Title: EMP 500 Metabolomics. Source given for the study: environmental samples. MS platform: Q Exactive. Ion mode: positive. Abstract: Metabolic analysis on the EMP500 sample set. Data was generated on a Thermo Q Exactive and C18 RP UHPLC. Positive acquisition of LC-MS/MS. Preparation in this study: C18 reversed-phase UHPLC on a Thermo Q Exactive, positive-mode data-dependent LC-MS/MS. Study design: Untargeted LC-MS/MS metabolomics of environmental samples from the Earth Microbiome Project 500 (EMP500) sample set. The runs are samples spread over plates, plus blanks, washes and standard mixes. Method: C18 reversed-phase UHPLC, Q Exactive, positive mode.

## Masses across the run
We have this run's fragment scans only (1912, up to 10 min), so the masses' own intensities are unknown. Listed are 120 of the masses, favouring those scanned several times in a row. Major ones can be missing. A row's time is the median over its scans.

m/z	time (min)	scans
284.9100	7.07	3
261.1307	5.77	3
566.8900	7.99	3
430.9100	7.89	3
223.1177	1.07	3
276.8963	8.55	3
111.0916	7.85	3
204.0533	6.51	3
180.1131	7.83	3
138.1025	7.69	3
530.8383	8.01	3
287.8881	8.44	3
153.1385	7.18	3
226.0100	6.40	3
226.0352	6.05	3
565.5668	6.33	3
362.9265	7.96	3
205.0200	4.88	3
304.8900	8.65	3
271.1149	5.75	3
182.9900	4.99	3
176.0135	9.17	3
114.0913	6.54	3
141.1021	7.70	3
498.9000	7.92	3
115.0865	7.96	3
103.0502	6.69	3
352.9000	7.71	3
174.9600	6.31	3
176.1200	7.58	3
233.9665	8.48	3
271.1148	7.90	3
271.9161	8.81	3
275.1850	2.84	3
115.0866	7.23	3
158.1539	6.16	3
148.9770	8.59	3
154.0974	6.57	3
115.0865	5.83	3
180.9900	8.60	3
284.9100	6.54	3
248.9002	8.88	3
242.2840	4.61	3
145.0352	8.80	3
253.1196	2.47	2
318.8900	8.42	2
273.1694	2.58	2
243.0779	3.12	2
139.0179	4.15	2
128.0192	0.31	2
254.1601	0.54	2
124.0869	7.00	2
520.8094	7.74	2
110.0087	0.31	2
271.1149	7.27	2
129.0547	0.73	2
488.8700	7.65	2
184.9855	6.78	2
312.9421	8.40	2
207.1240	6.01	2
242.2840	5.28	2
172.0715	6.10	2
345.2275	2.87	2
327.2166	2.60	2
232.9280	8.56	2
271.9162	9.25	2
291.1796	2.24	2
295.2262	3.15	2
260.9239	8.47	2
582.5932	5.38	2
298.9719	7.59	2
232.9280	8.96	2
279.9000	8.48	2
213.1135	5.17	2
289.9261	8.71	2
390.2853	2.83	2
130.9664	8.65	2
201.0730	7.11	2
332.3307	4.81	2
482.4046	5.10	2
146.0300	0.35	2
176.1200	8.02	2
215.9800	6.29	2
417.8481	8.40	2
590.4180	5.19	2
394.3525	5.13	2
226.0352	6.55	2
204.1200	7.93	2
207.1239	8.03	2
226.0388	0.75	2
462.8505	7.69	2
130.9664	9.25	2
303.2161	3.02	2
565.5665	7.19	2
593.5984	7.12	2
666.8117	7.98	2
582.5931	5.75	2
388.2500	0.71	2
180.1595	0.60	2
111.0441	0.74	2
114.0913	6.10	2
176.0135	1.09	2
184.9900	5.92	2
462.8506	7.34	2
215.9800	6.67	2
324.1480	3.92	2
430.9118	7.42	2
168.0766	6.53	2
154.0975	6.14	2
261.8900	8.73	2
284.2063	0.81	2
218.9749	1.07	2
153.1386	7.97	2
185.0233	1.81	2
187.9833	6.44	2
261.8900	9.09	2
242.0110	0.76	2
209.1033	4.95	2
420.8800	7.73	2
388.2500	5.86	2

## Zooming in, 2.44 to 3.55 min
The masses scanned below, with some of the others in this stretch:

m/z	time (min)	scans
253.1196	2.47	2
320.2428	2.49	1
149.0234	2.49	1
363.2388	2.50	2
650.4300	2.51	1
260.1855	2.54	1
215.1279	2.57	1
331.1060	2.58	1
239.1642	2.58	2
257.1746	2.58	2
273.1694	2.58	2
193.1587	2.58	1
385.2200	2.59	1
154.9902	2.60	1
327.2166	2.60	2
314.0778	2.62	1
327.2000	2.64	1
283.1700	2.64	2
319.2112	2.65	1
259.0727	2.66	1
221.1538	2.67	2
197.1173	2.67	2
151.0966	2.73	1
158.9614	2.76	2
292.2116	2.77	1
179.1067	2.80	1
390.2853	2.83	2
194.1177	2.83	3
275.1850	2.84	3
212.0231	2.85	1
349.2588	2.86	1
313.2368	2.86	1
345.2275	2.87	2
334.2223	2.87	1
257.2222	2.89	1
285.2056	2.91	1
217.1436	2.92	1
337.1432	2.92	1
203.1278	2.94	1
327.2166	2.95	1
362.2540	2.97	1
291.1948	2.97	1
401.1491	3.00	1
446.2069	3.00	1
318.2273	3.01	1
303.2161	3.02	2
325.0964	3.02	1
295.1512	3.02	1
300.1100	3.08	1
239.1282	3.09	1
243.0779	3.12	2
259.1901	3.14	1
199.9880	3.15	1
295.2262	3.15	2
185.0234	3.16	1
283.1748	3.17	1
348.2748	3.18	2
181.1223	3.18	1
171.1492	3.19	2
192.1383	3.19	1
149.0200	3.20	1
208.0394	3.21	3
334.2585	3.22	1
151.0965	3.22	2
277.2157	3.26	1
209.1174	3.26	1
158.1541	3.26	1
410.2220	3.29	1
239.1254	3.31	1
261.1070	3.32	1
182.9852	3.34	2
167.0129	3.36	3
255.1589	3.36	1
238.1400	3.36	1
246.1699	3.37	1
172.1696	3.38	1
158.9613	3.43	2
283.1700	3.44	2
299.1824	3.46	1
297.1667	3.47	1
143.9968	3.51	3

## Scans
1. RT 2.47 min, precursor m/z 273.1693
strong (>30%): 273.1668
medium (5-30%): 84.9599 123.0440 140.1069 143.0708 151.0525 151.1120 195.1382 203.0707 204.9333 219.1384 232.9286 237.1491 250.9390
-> Precursor loses 2 H2O to 237.1491, 3 H2O to 219.1384. Fragments with one fitting formula: 151.1120 C10H15O+, 143.0708 C7H11O3+. No formula scored well. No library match.

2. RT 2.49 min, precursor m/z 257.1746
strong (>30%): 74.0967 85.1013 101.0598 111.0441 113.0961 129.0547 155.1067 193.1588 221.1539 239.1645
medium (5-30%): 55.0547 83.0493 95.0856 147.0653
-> C14H25O4+; most likely C14H24O4 as [M+H]+. No structure assigned.
Assigned peaks: m/z 55.0547 C4H7+; m/z 83.0493 C5H7O+ (loss of C9H18O3); m/z 85.1013 C6H13+ (loss of C8H12O4); m/z 95.0856 C7H11+ (loss of C7H14O4); m/z 101.0598 C5H9O2+ (loss of C9H16O2); m/z 111.0441 C6H7O2+ (loss of C8H18O2); m/z 113.0961 C7H13O+ (loss of C7H12O3); m/z 129.0547 C6H9O3+ (loss of C8H16O); m/z 147.0653 C6H11O4+ (loss of C8H14); m/z 155.1067 C9H15O2+ (loss of C5H10O2); m/z 193.1588 C13H21O+ (loss of CH2O2 + H2O); m/z 221.1539 C14H21O2+ (loss of 2 H2O); m/z 239.1645 C14H23O3+ (loss of H2O)
Candidates for C14H24O4 [M+H]+, with the chance of each: CCCCCCC(=O)CC(=O)CCCCC(=O)O (in silico) 0.13; none of these 0.87

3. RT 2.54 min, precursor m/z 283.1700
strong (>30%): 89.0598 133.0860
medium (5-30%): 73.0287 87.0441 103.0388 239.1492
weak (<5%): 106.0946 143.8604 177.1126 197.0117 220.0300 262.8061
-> Fragments with one fitting formula: 89.0598 C4H9O2+, 87.0441 C4H7O2+, 73.0287 C3H5O2+. Possible markers: 89.0598 (polyethylene glycol unit). No formula scored well. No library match.

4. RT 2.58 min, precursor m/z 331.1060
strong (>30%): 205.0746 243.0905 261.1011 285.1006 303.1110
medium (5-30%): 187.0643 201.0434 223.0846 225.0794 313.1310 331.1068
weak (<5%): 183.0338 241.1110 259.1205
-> Precursor loses CO to 303.1110, CH2O2 to 285.1006. No formula scored well. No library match.

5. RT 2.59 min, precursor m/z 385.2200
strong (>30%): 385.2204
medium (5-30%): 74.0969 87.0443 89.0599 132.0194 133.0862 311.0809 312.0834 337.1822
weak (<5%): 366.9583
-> Fragments with one fitting formula: 133.0862 C6H13O3+, 89.0599 C4H9O2+, 87.0443 C4H7O2+, 74.0969 C4H12N+. Possible markers: 133.0862 (polyethylene glycol unit), 89.0599 (polyethylene glycol unit). No formula scored well. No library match.

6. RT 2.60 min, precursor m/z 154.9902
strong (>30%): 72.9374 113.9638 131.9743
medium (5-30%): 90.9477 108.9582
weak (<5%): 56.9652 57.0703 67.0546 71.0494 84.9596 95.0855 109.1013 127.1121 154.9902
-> Reads as inorganic or metal-containing ion.

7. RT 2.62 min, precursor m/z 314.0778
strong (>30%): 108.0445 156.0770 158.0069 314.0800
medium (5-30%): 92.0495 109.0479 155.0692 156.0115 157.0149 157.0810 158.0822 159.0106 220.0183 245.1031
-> Ion formula probably C18H13NNaO3+. Another ion of the same compound would help confirm this.

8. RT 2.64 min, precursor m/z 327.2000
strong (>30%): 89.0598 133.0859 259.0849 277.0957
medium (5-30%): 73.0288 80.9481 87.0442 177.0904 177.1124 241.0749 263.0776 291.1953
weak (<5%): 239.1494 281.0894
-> Likely heptaethylene glycol, OCCOCCOCCOCCOCCOCCOCCO (C14H30O8, [M+H]+). Much of the strong signal is not assigned to this ion.

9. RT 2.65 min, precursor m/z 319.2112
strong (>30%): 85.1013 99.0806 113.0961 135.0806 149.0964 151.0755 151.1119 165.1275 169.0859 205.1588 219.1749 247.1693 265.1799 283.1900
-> C16H31O6+; most likely C16H30O6 as [M+H]+. No structure assigned.
Assigned peaks: m/z 85.1013 C6H13+; m/z 99.0806 C6H11O+; m/z 113.0961 C7H13O+; m/z 135.0806 C9H11O+; m/z 149.0964 C10H13O+; m/z 151.0755 C9H11O2+; m/z 151.1119 C10H15O+; m/z 165.1275 C11H17O+; m/z 169.0859 C9H13O3+; m/z 205.1588 C14H21O+; m/z 219.1749 C15H23O+; m/z 247.1693 C16H23O2+; m/z 265.1799 C16H25O3+ (loss of 3 H2O); m/z 283.1900 C16H27O4+ (loss of 2 H2O)

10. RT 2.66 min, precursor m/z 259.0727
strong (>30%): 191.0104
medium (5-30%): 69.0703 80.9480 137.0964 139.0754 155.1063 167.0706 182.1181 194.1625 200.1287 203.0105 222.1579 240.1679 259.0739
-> Precursor loses C4H8 to 203.0105, C5H8 to 191.0104. Fragments with one fitting formula: 137.0964 C9H13O+, 69.0703 C5H9+. Ranked ion formulas (unconfirmed): C11H16O5P+ 0.35. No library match.

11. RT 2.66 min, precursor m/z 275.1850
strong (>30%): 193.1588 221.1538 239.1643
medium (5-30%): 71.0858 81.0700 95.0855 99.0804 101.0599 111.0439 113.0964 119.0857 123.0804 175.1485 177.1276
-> C14H27O5+; most likely C14H26O5 as [M+H]+. No structure assigned.
Assigned peaks: m/z 71.0858 C5H11+; m/z 81.0700 C6H9+ (loss of C8H18O5); m/z 95.0855 C7H11+ (loss of C7H16O5); m/z 99.0804 C6H11O+ (loss of C8H16O4); m/z 101.0599 C5H9O2+ (loss of C9H18O3); m/z 111.0439 C6H7O2+; m/z 113.0964 C7H13O+ (loss of C7H14O4); m/z 119.0857 C9H11+; m/z 123.0804 C8H11O+; m/z 175.1485 C13H19+; m/z 177.1276 C12H17O+; m/z 193.1588 C13H21O+; m/z 221.1538 C14H21O2+ (loss of 3 H2O); m/z 239.1643 C14H23O3+ (loss of 2 H2O)

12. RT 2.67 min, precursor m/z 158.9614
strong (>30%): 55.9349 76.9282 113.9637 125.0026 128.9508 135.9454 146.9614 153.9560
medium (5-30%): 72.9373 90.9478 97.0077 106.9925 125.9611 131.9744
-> Reads as salt cluster ion.

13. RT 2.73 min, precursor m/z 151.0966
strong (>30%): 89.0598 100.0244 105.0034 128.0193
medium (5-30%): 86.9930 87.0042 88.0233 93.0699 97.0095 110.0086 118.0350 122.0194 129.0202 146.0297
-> C6H15O4+; most likely C6H14O4 as [M+H]+. No structure assigned. Much of the strong signal is not assigned to this ion.

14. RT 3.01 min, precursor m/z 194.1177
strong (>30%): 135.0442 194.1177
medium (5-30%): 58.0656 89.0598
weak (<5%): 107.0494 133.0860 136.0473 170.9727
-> C11H16NO2+; most likely C11H16NO2 as [M]+. No structure assigned.
Assigned peaks: m/z 58.0656 C3H8N+ (loss of C8H8O2); m/z 107.0494 C7H7O+ (loss of C4H9NO); m/z 135.0442 C8H7O2+ (loss of C3H9N); m/z 194.1177 precursor
Candidates for C11H16NO2 [M]+, with the chance of each: (4-carboxyphenyl)methyl-trimethylazanium, C[N+](C)(C)Cc1ccc(C(=O)O)cc1 0.57; (3-carboxyphenyl)methyl-trimethylazanium, C[N+](C)(C)Cc1cccc(C(=O)O)c1 0.06; none of these 0.37

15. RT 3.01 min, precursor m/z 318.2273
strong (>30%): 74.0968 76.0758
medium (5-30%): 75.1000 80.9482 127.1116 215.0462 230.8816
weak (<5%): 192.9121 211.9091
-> Ion formula probably C16H32NO5+. Another ion of the same compound would help confirm this.
Assigned peaks: m/z 74.0968 C4H12N+; m/z 76.0758 C3H10NO+; m/z 127.1116 C8H15O+ (loss of C8H17NO4)

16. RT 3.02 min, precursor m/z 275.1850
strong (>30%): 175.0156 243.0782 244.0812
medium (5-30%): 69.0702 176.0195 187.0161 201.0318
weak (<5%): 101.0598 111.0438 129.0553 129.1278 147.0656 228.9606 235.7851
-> Ion formula C14H27O5+; adduct and structure open. This scan alone may not settle the call. Much of the strong signal is not assigned to this ion.

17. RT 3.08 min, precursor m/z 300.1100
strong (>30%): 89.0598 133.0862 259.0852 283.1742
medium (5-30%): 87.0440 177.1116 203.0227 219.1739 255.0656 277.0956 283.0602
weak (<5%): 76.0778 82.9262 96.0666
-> Fragments with one fitting formula: 133.0862 C6H13O3+, 89.0598 C4H9O2+, 87.0440 C4H7O2+. Possible markers: 133.0862 (polyethylene glycol unit), 89.0598 (polyethylene glycol unit). No formula scored well. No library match.

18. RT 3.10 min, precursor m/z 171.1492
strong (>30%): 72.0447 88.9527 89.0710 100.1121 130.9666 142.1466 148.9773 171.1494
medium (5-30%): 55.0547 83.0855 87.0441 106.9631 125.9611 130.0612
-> C9H19N2O+; most likely C9H18N2O as [M+H]+. No structure assigned.

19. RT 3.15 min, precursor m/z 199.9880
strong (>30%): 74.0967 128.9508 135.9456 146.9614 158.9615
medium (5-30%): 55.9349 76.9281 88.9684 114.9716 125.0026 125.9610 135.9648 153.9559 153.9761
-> Reads as inorganic or metal-containing ion.

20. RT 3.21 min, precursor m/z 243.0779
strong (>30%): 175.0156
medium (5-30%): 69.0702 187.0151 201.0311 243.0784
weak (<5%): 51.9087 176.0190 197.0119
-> C11H16O4P+; most likely C11H15O4P as [M+H]+. No structure assigned. Class: Organic phosphoric acids and derivatives.
Assigned peaks: m/z 69.0702 C5H9+ (loss of C6H7O4P); m/z 175.0156 C6H8O4P+ (loss of C5H8); m/z 187.0151 C7H8O4P+ (loss of C4H8); m/z 201.0311 C8H10O4P+ (loss of C3H6); m/z 243.0784 precursor
Candidates for C11H15O4P [M+H]+, with the chance of each: CC1(C)COP(=O)(Oc2ccccc2)OC1 0.49; CC1(C)CCOP(=O)(Oc2ccccc2)O1 0.08; CC1CC(C)OP(=O)(Oc2ccccc2)O1 0.03; none of these 0.40

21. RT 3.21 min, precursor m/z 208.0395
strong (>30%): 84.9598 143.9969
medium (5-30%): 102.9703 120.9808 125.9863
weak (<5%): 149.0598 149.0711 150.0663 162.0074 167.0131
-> Likely calcium adduct ion: CaC7H10N3O2+.

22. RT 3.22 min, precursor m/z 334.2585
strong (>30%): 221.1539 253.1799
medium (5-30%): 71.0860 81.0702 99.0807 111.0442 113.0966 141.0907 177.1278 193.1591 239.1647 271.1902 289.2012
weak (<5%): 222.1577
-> C17H36NO5+; most likely C17H32O5 as [M+NH4]+. No structure assigned.
Assigned peaks: m/z 71.0860 C5H11+; m/z 81.0702 C6H9+; m/z 99.0807 C6H11O+; m/z 111.0442 C6H7O2+; m/z 113.0966 C7H13O+; m/z 141.0907 C8H13O2+; m/z 177.1278 C12H17O+; m/z 221.1539 C14H21O2+; m/z 239.1647 C14H23O3+; m/z 253.1799 C15H25O3+; m/z 271.1902 C15H27O4+; m/z 289.2012 C15H29O5+ (loss of C2H7N)

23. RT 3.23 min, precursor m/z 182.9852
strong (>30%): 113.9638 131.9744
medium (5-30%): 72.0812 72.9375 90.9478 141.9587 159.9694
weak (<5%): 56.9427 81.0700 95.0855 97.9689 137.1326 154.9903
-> Reads as inorganic or metal-containing ion.

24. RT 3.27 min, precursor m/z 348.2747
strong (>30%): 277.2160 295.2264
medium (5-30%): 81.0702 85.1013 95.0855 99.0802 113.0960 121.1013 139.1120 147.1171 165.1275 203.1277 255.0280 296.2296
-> Tentatively the lipid FA 18:1;O3 (C18H34O5, [M+NH4]+).
Assigned peaks: m/z 81.0702 C6H9+; m/z 85.1013 C6H13+; m/z 95.0855 C7H11+; m/z 99.0802 C6H11O+; m/z 113.0960 C7H13O+; m/z 121.1013 C9H13+; m/z 139.1120 C9H15O+; m/z 147.1171 C11H15+; m/z 165.1275 C11H17O+; m/z 203.1277 C10H19O4+ (loss of C8H19NO); m/z 277.2160 C18H29O2+; m/z 295.2264 C18H31O3+ (loss of 2 H2O + NH3)

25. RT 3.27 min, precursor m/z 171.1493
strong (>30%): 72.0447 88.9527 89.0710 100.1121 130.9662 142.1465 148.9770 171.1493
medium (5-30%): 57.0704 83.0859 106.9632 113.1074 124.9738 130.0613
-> C9H19N2O+; most likely C9H18N2O as [M+H]+. No structure assigned.

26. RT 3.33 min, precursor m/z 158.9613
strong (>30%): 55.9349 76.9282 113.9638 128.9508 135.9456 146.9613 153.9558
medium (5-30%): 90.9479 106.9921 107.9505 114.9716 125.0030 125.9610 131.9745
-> Reads as salt cluster ion.

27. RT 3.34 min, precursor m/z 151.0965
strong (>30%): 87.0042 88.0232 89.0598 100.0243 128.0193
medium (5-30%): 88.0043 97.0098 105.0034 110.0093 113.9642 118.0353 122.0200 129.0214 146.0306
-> Ion formula C6H15O4+; adduct and structure open. Much of the strong signal is not assigned to this ion.

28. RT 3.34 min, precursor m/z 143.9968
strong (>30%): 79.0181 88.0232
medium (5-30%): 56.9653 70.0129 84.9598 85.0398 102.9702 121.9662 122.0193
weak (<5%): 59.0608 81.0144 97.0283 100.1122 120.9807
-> Fragments with one fitting formula: 79.0181 C5H3O+. No formula scored well. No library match.

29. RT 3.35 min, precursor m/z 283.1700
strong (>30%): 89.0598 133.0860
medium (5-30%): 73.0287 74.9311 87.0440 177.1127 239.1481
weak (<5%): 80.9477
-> Fragments with one fitting formula: 89.0598 C4H9O2+, 87.0440 C4H7O2+, 73.0287 C3H5O2+. Possible markers: 89.0598 (polyethylene glycol unit). No formula scored well. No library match.

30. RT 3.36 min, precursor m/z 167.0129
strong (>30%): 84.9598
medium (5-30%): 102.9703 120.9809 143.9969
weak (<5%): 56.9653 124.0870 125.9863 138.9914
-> Reads as inorganic or metal-containing ion.

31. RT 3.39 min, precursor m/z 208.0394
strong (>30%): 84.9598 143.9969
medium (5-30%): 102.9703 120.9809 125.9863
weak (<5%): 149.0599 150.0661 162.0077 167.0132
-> Likely calcium adduct ion: CaC7H10N3O2+.

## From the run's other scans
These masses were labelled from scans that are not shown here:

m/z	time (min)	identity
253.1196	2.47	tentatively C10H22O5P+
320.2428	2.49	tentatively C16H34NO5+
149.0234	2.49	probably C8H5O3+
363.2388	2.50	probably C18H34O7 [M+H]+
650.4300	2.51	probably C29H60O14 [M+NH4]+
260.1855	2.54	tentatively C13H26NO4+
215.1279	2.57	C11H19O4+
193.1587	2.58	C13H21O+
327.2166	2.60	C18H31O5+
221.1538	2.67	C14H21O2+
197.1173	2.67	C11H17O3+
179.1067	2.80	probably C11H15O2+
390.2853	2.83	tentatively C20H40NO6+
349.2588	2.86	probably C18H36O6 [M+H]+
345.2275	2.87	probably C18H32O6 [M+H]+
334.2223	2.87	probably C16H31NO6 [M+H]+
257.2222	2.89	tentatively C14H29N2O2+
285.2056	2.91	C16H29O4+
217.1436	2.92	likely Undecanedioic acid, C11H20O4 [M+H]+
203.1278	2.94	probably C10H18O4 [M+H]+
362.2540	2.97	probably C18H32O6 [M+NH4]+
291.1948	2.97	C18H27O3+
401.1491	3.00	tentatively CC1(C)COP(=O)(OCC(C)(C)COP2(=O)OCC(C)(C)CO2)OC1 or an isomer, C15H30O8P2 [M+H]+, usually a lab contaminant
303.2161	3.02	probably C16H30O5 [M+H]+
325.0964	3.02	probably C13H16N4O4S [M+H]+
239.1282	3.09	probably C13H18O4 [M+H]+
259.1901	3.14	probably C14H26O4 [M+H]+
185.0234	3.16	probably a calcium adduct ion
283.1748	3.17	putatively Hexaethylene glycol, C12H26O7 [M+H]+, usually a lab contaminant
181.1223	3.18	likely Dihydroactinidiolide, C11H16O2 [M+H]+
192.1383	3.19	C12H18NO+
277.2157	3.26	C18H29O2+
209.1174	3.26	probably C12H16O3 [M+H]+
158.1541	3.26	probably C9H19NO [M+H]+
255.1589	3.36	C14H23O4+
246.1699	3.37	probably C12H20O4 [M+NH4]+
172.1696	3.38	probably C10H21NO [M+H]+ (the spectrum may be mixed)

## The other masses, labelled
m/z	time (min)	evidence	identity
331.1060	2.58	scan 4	unlabelled
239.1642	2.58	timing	probably [M+H-H2O]+ of the molecule that gives 257.1746 (C14H24O4)
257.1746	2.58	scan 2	probably C14H24O4 [M+H]+
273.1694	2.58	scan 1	unlabelled
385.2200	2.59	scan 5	unlabelled
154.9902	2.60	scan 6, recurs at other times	probably an inorganic or metal-containing ion (perhaps background, or a peak's tail)
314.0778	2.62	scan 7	tentatively C18H13NNaO3+
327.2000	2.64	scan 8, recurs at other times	likely heptaethylene glycol, C14H30O8 [M+H]+ (the spectrum may be mixed), usually a lab contaminant (perhaps background, or a peak's tail)
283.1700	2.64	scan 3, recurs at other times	unlabelled (perhaps background, or a peak's tail)
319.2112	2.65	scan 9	probably C16H30O6 [M+H]+
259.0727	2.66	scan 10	unlabelled
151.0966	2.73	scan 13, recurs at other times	probably C6H14O4 [M+H]+ (the spectrum may be mixed) (perhaps background, or a peak's tail)
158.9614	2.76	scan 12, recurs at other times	probably a salt cluster ion (perhaps background, or a peak's tail)
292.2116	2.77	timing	probably [M+NH4]+ of the molecule that gives 275.1850 (C14H26O5)
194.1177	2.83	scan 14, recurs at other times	probably C11H16NO2 [M]+ (perhaps background, or a peak's tail)
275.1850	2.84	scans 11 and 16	probably C14H26O5 [M+H]+
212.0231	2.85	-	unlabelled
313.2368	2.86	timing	probably [M+H-2H2O]+ of the molecule that gives 349.2588 (C18H36O6)
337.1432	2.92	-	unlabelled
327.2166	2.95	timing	probably [M+H-H2O]+ of the molecule that gives 362.2540 (C18H32O6)
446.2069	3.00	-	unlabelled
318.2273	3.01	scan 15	tentatively C16H32NO5+
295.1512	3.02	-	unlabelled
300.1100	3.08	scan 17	unlabelled
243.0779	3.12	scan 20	probably C11H15O4P [M+H]+
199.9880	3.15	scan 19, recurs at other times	probably an inorganic or metal-containing ion (perhaps background, or a peak's tail)
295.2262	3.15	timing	probably [M+H-2H2O]+ of the molecule that gives 348.2748 (tentatively FA 18:1;O3)
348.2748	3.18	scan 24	tentatively FA 18:1;O3, C18H34O5 [M+NH4]+
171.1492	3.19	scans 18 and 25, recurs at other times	probably C9H18N2O [M+H]+ (perhaps background, or a peak's tail)
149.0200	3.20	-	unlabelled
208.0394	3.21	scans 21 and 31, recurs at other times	probably a calcium adduct ion (perhaps background, or a peak's tail)
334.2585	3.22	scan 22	probably C17H32O5 [M+NH4]+
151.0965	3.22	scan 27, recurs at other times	probably C6H15O4+ (the spectrum may be mixed) (perhaps background, or a peak's tail)
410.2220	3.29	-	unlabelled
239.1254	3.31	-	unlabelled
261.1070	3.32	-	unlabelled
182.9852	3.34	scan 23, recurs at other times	probably an inorganic or metal-containing ion (perhaps background, or a peak's tail)
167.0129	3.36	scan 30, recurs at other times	probably an inorganic or metal-containing ion (perhaps background, or a peak's tail)
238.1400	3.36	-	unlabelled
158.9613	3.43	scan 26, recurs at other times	probably a salt cluster ion (perhaps background, or a peak's tail)
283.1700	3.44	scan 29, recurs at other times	unlabelled (perhaps background, or a peak's tail)
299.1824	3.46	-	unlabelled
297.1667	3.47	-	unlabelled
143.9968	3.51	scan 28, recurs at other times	unlabelled (perhaps background, or a peak's tail)

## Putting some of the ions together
- At 2.58 min, 2 masses probably come from one molecule, C14H24O4: 257.1746 [M+H]+ and 239.1642 [M+H-H2O]+.
- At 2.84 min, 2 masses probably come from one molecule, C14H26O5: 275.1850 [M+H]+ and 292.2116 [M+NH4]+.
- At 2.86 min, 2 masses probably come from one molecule, C18H36O6: 349.2588 [M+H]+ and 313.2368 [M+H-2H2O]+.
- At 2.97 min, 2 masses probably come from one molecule, C18H32O6: 362.2540 [M+NH4]+ and 327.2166 [M+H-H2O]+.
- At 3.18 min, 2 masses probably come from one molecule, tentatively FA 18:1;O3 (C18H34O5): 348.2748 [M+NH4]+ and 295.2262 [M+H-2H2O]+.